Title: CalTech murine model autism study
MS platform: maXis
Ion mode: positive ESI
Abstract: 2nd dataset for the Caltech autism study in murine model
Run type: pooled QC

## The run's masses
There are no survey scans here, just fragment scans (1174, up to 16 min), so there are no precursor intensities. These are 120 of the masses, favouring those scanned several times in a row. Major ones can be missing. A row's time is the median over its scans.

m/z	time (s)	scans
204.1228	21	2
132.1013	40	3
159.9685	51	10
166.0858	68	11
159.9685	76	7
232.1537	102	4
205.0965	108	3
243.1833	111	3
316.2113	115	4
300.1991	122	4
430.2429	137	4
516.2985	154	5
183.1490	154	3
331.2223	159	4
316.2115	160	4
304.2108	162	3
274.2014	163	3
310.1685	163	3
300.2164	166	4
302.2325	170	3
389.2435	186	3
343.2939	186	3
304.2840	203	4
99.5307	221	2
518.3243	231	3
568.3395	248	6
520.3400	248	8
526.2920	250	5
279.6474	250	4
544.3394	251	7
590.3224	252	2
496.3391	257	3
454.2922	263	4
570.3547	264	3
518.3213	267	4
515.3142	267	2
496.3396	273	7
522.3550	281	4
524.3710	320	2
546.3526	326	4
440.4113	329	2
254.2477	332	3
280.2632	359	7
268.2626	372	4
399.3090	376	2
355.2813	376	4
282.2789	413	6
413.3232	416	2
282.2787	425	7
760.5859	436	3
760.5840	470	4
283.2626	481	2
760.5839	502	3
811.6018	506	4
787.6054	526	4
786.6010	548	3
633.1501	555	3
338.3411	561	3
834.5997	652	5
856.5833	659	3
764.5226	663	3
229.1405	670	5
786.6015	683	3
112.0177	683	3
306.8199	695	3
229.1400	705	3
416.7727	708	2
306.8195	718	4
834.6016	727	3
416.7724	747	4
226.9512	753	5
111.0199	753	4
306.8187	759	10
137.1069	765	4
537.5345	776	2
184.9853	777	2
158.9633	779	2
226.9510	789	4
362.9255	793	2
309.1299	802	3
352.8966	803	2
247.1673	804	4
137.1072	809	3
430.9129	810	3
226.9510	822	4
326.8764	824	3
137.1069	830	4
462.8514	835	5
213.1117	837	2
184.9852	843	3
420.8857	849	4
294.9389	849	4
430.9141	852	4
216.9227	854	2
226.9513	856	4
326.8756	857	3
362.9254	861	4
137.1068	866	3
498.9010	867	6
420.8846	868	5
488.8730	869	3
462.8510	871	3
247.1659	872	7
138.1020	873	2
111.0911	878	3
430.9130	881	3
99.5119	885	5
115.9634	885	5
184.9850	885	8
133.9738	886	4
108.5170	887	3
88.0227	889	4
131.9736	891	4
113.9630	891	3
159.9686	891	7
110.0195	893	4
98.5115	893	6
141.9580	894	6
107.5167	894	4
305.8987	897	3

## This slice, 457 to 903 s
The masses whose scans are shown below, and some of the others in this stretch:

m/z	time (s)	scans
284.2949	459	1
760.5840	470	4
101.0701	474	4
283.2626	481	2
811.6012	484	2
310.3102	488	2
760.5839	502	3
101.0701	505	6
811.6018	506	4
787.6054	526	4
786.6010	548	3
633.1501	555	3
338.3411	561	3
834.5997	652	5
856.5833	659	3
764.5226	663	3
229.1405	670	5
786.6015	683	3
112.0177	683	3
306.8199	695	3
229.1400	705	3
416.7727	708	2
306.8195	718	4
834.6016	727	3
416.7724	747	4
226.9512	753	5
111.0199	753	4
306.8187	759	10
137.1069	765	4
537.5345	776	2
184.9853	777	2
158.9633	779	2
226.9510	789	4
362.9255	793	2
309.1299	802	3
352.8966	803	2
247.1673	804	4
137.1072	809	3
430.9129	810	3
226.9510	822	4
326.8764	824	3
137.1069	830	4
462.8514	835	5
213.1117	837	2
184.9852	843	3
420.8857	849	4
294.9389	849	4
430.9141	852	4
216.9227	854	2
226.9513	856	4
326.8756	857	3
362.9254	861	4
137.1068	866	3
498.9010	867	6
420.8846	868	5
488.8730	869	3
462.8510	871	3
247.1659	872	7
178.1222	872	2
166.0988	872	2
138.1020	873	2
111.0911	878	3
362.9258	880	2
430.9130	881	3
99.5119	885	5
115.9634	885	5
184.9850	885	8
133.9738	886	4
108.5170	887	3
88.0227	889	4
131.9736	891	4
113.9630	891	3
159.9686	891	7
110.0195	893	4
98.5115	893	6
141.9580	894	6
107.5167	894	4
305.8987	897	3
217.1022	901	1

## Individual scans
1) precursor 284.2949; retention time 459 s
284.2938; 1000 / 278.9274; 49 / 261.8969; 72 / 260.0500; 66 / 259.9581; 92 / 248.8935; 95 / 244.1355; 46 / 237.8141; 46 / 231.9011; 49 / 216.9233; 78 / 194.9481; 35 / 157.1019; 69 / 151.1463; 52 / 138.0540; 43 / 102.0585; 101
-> Best ion formula, uncertain: C18H38NO+.

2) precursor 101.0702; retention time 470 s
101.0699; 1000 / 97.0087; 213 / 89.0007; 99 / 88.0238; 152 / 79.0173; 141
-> Ion C4H9N2O+, likely [M+H]+ of C4H8N2O; structure open.

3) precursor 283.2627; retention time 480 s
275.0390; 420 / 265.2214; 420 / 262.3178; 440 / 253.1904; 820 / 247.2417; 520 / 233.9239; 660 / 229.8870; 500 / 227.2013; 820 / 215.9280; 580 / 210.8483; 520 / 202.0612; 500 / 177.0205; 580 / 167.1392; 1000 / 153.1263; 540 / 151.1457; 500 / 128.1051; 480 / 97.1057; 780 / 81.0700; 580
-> Best ion formula, uncertain: C18H35O2+. Some main peaks are unassigned, so the spectrum may be mixed.

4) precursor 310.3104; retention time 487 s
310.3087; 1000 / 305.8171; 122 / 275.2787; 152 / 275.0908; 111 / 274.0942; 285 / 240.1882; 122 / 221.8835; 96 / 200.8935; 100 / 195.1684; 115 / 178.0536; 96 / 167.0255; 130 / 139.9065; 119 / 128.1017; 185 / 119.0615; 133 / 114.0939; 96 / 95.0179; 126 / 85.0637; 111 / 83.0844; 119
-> Best ion formula, uncertain: C20H40NO+. Some main peaks are unassigned, so the spectrum may be mixed.

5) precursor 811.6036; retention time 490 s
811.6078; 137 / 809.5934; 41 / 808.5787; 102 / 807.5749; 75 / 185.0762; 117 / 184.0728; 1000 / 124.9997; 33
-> Probably PC 38:4, C46H84NO8P, as [M+H]+. What was isolated is the M+1 isotope of that ion.

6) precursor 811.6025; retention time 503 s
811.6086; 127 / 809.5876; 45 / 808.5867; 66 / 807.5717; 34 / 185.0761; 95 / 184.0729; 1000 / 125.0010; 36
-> Probably PC 38:4, C46H84NO8P, as [M+H]+. What was isolated is the M+1 isotope of that ion.

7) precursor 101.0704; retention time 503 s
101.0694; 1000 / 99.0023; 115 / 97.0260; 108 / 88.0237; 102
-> Composition C4H9N2O+; not identified further. A better scan would help confirm this.

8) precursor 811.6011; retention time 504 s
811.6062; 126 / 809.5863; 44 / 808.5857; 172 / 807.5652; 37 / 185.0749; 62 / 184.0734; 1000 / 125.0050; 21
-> Probably PC 38:4, C46H84NO8P, as [M+H]+. What was isolated is the M+1 isotope of that ion.

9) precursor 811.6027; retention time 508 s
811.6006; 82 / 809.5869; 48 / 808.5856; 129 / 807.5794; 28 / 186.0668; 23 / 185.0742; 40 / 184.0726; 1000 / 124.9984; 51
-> Probably PC 38:4, C46H84NO8P, as [M+H]+. What was isolated is the M+1 isotope of that ion.

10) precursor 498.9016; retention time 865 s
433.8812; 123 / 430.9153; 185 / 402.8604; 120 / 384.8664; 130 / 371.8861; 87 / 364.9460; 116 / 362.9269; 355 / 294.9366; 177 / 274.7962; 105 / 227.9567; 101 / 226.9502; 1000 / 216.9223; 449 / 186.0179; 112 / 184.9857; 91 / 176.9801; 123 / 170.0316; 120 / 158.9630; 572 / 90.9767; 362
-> Reads as salt cluster ion. A better scan would help confirm this.

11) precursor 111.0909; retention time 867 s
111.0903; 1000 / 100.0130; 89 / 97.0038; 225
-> Composition C6H11N2+; not identified further. A better scan would help confirm this.

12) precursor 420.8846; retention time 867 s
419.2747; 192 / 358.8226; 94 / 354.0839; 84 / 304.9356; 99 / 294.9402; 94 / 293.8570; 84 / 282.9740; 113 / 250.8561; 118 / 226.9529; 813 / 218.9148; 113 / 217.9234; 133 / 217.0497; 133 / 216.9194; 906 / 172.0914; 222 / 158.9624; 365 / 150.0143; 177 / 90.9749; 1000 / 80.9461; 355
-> Reads as inorganic or metal-containing ion.

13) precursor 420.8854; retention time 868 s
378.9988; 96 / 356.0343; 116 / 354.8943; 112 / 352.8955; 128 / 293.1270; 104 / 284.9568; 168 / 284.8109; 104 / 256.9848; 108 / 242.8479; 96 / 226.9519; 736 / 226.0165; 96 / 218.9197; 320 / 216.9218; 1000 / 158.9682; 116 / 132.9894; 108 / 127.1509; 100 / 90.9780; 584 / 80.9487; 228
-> Reads as inorganic or metal-containing ion. A better scan would help confirm this.

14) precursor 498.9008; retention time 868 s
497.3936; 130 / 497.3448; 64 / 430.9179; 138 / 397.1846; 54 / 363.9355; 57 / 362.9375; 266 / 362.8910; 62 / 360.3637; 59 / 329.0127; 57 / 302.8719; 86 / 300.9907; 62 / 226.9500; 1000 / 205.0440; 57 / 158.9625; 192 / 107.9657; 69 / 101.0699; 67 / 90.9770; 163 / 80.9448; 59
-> Reads as salt cluster ion. A better scan would help confirm this.

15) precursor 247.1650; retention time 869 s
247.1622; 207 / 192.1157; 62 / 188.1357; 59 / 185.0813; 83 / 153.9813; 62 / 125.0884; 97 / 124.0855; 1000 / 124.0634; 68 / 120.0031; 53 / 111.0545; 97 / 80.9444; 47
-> Best ion formula, uncertain: C12H19N6+. A better scan would help confirm this.
Peak formulas, by exact mass:
- m/z 124.0855 C6H10N3+ (loss of C6H9N3)

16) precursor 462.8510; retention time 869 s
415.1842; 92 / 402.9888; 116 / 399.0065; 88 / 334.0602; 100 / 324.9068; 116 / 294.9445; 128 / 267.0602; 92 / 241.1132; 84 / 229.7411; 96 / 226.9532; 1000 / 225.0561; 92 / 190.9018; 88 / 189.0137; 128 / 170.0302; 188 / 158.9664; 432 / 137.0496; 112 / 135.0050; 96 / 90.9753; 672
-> Reads as inorganic or metal-containing ion. A better scan would help confirm this.

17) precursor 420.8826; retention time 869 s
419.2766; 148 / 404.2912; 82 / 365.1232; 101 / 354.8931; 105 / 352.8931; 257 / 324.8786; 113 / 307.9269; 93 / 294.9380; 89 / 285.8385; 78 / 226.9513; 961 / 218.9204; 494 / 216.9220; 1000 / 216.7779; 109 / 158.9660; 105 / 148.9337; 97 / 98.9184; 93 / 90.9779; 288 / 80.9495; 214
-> Reads as inorganic or metal-containing ion. A better scan would help confirm this.

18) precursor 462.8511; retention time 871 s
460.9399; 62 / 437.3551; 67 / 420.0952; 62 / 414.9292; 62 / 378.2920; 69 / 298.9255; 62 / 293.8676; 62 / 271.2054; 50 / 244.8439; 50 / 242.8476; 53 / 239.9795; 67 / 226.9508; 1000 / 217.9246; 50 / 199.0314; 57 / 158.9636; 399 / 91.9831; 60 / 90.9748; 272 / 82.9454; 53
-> Reads as inorganic or metal-containing ion. A better scan would help confirm this.

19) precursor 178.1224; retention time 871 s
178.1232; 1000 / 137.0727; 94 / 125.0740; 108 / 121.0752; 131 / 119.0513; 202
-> Best ion formula, uncertain: C11H16NO+. A better scan would help confirm this.

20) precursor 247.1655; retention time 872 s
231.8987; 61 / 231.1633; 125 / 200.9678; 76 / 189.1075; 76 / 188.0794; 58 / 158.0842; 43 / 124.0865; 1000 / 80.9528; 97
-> Best ion formula, uncertain: C12H19N6+. A better scan would help confirm this.
Peak formulas, by exact mass:
- m/z 124.0865 C6H10N3+ (loss of C6H9N3)

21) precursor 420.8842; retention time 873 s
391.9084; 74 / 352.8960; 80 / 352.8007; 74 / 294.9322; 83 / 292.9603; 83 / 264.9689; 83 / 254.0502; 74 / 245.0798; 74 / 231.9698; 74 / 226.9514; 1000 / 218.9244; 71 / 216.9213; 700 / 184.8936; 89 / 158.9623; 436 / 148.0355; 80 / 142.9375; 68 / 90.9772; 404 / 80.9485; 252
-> Reads as inorganic or metal-containing ion. A better scan would help confirm this.

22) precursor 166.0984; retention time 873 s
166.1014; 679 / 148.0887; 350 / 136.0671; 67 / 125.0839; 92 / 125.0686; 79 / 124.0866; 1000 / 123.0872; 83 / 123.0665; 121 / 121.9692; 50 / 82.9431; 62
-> Neutral losses: H2O to 148.0887, C2H2O to 124.0866.

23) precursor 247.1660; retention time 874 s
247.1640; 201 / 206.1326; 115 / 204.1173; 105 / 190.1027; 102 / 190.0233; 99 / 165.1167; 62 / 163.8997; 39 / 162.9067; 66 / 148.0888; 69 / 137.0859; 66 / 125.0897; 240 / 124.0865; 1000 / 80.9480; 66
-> Best ion formula, uncertain: C12H19N6+. A better scan would help confirm this.
Peak formulas, by exact mass:
- m/z 124.0865 C6H10N3+ (loss of C6H9N3)
- m/z 247.1640 C12H19N6+ precursor

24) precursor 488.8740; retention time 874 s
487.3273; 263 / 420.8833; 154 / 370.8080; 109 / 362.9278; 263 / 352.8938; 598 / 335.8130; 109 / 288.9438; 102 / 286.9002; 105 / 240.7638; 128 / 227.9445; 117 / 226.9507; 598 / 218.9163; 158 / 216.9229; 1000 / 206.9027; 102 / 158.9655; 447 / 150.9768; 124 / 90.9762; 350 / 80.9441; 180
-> Reads as inorganic or metal-containing ion. A better scan would help confirm this.

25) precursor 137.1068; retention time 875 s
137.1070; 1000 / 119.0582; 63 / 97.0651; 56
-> Best ion formula, uncertain: C8H13N2+. A better scan would help confirm this.

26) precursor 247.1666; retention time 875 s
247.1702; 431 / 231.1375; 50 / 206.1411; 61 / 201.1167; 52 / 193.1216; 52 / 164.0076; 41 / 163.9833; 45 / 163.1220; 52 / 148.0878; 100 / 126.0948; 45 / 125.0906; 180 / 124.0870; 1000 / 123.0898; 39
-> Best ion formula, uncertain: C12H19N6+. A better scan would help confirm this.
Peak formulas, by exact mass:
- m/z 124.0870 C6H10N3+ (loss of C6H9N3)
- m/z 148.0878 C8H10N3+ (loss of C4H9N3)
- m/z 163.1220 C10H15N2+ (loss of C2H4N4)
- m/z 206.1411 C10H16N5+ (loss of C2H3N)

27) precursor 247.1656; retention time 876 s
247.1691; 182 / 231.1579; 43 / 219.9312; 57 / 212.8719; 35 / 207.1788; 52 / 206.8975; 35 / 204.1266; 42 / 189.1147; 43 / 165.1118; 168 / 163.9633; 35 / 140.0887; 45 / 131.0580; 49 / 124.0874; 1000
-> Best ion formula, uncertain: C12H19N6+. A better scan would help confirm this.
Peak formulas, by exact mass:
- m/z 124.0874 C6H10N3+ (loss of C6H9N3)
- m/z 165.1118 C8H13N4+ (loss of C4H6N2)

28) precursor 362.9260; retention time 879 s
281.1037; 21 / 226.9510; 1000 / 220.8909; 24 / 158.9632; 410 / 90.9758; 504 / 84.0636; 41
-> Reads as salt cluster ion.

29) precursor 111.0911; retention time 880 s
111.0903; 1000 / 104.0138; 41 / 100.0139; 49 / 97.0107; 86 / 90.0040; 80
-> Best ion formula, uncertain: C6H11N2+.

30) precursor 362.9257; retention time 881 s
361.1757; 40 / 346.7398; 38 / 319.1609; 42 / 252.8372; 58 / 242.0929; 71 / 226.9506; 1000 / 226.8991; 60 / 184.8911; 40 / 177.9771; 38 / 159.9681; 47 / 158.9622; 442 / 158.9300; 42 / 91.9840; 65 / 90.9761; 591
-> Reads as salt cluster ion.

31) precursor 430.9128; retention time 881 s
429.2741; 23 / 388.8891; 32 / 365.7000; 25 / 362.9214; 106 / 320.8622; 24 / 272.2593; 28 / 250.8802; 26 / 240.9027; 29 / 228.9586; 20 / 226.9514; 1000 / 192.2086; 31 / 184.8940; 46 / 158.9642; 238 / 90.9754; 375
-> Reads as salt cluster ion.

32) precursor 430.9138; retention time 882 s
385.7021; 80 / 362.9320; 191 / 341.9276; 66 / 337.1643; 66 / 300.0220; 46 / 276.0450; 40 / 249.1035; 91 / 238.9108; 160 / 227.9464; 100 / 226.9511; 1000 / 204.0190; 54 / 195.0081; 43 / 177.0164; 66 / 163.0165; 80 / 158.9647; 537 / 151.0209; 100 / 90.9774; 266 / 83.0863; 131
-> Reads as salt cluster ion.

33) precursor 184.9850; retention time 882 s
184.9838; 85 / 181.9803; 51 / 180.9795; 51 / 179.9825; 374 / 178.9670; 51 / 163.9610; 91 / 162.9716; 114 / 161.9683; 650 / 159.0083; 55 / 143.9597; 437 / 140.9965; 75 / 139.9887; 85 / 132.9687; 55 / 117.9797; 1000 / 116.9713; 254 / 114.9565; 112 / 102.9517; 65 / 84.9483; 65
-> Reads as inorganic or metal-containing ion.

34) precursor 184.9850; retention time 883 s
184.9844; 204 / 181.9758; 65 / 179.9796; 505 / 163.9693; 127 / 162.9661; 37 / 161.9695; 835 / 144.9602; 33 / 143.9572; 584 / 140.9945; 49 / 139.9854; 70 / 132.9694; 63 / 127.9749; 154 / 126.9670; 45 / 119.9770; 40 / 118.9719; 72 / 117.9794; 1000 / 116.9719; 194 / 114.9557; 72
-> Reads as inorganic or metal-containing ion.

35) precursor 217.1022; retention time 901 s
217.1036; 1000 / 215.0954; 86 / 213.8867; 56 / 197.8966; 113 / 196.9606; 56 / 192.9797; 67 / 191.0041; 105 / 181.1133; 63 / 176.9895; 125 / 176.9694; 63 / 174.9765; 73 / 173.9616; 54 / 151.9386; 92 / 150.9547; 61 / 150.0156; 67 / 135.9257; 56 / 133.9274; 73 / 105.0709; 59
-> Unassigned.

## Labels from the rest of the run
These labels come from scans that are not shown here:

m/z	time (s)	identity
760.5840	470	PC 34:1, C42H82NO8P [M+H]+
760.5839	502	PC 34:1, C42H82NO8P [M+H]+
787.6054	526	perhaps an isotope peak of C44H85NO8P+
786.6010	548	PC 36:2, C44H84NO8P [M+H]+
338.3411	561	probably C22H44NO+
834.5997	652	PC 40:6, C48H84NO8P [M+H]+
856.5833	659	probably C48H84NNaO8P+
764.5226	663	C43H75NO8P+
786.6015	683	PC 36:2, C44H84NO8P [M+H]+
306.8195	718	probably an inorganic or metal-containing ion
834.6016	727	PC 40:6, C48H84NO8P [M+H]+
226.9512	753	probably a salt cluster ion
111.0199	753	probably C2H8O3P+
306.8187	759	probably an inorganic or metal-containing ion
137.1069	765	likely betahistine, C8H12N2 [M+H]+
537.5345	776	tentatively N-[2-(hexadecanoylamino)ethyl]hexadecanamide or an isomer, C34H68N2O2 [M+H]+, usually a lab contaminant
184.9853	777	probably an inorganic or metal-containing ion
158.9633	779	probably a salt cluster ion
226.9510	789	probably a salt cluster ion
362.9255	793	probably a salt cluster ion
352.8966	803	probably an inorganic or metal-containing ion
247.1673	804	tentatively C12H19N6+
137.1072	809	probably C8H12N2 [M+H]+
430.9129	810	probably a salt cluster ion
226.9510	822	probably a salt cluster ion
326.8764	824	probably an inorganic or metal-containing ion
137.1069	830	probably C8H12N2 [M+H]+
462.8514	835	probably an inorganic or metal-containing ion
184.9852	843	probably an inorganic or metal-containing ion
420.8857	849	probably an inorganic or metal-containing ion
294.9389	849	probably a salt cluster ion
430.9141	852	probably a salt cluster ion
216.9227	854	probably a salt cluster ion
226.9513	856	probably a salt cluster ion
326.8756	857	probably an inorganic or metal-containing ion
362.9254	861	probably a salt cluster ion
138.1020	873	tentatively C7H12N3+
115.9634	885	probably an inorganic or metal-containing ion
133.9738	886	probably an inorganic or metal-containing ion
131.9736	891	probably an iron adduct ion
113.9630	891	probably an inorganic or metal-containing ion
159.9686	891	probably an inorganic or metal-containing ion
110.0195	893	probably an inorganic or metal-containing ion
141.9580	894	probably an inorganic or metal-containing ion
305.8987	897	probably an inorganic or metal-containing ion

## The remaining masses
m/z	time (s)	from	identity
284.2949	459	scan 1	tentatively C18H38NO+
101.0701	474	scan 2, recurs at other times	probably C4H8N2O [M+H]+ (perhaps background, or a peak's tail)
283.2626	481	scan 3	tentatively C18H35O2+ (the spectrum may be mixed)
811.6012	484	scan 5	perhaps an isotope peak of C46H85NO8P+
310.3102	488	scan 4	tentatively C20H40NO+ (the spectrum may be mixed)
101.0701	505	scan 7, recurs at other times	probably C4H9N2O+ (perhaps background, or a peak's tail)
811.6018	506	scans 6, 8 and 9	perhaps an isotope peak of C46H85NO8P+
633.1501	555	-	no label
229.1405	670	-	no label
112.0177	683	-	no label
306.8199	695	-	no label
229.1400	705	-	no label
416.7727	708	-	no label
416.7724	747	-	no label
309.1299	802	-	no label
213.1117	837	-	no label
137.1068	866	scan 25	tentatively C8H13N2+
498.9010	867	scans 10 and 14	probably a salt cluster ion
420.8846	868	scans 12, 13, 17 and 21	probably an inorganic or metal-containing ion
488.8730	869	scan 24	probably an inorganic or metal-containing ion
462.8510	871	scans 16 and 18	probably an inorganic or metal-containing ion
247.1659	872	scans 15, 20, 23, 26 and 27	tentatively C12H19N6+
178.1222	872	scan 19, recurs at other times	tentatively C11H16NO+ (perhaps background, or a peak's tail)
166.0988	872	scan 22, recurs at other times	no label (perhaps background, or a peak's tail)
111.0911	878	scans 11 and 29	probably C6H11N2+
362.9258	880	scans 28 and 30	probably a salt cluster ion
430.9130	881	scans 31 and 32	probably a salt cluster ion
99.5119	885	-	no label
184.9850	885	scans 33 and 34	probably an inorganic or metal-containing ion
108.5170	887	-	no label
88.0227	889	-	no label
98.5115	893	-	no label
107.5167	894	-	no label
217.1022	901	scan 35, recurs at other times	no label (perhaps background, or a peak's tail)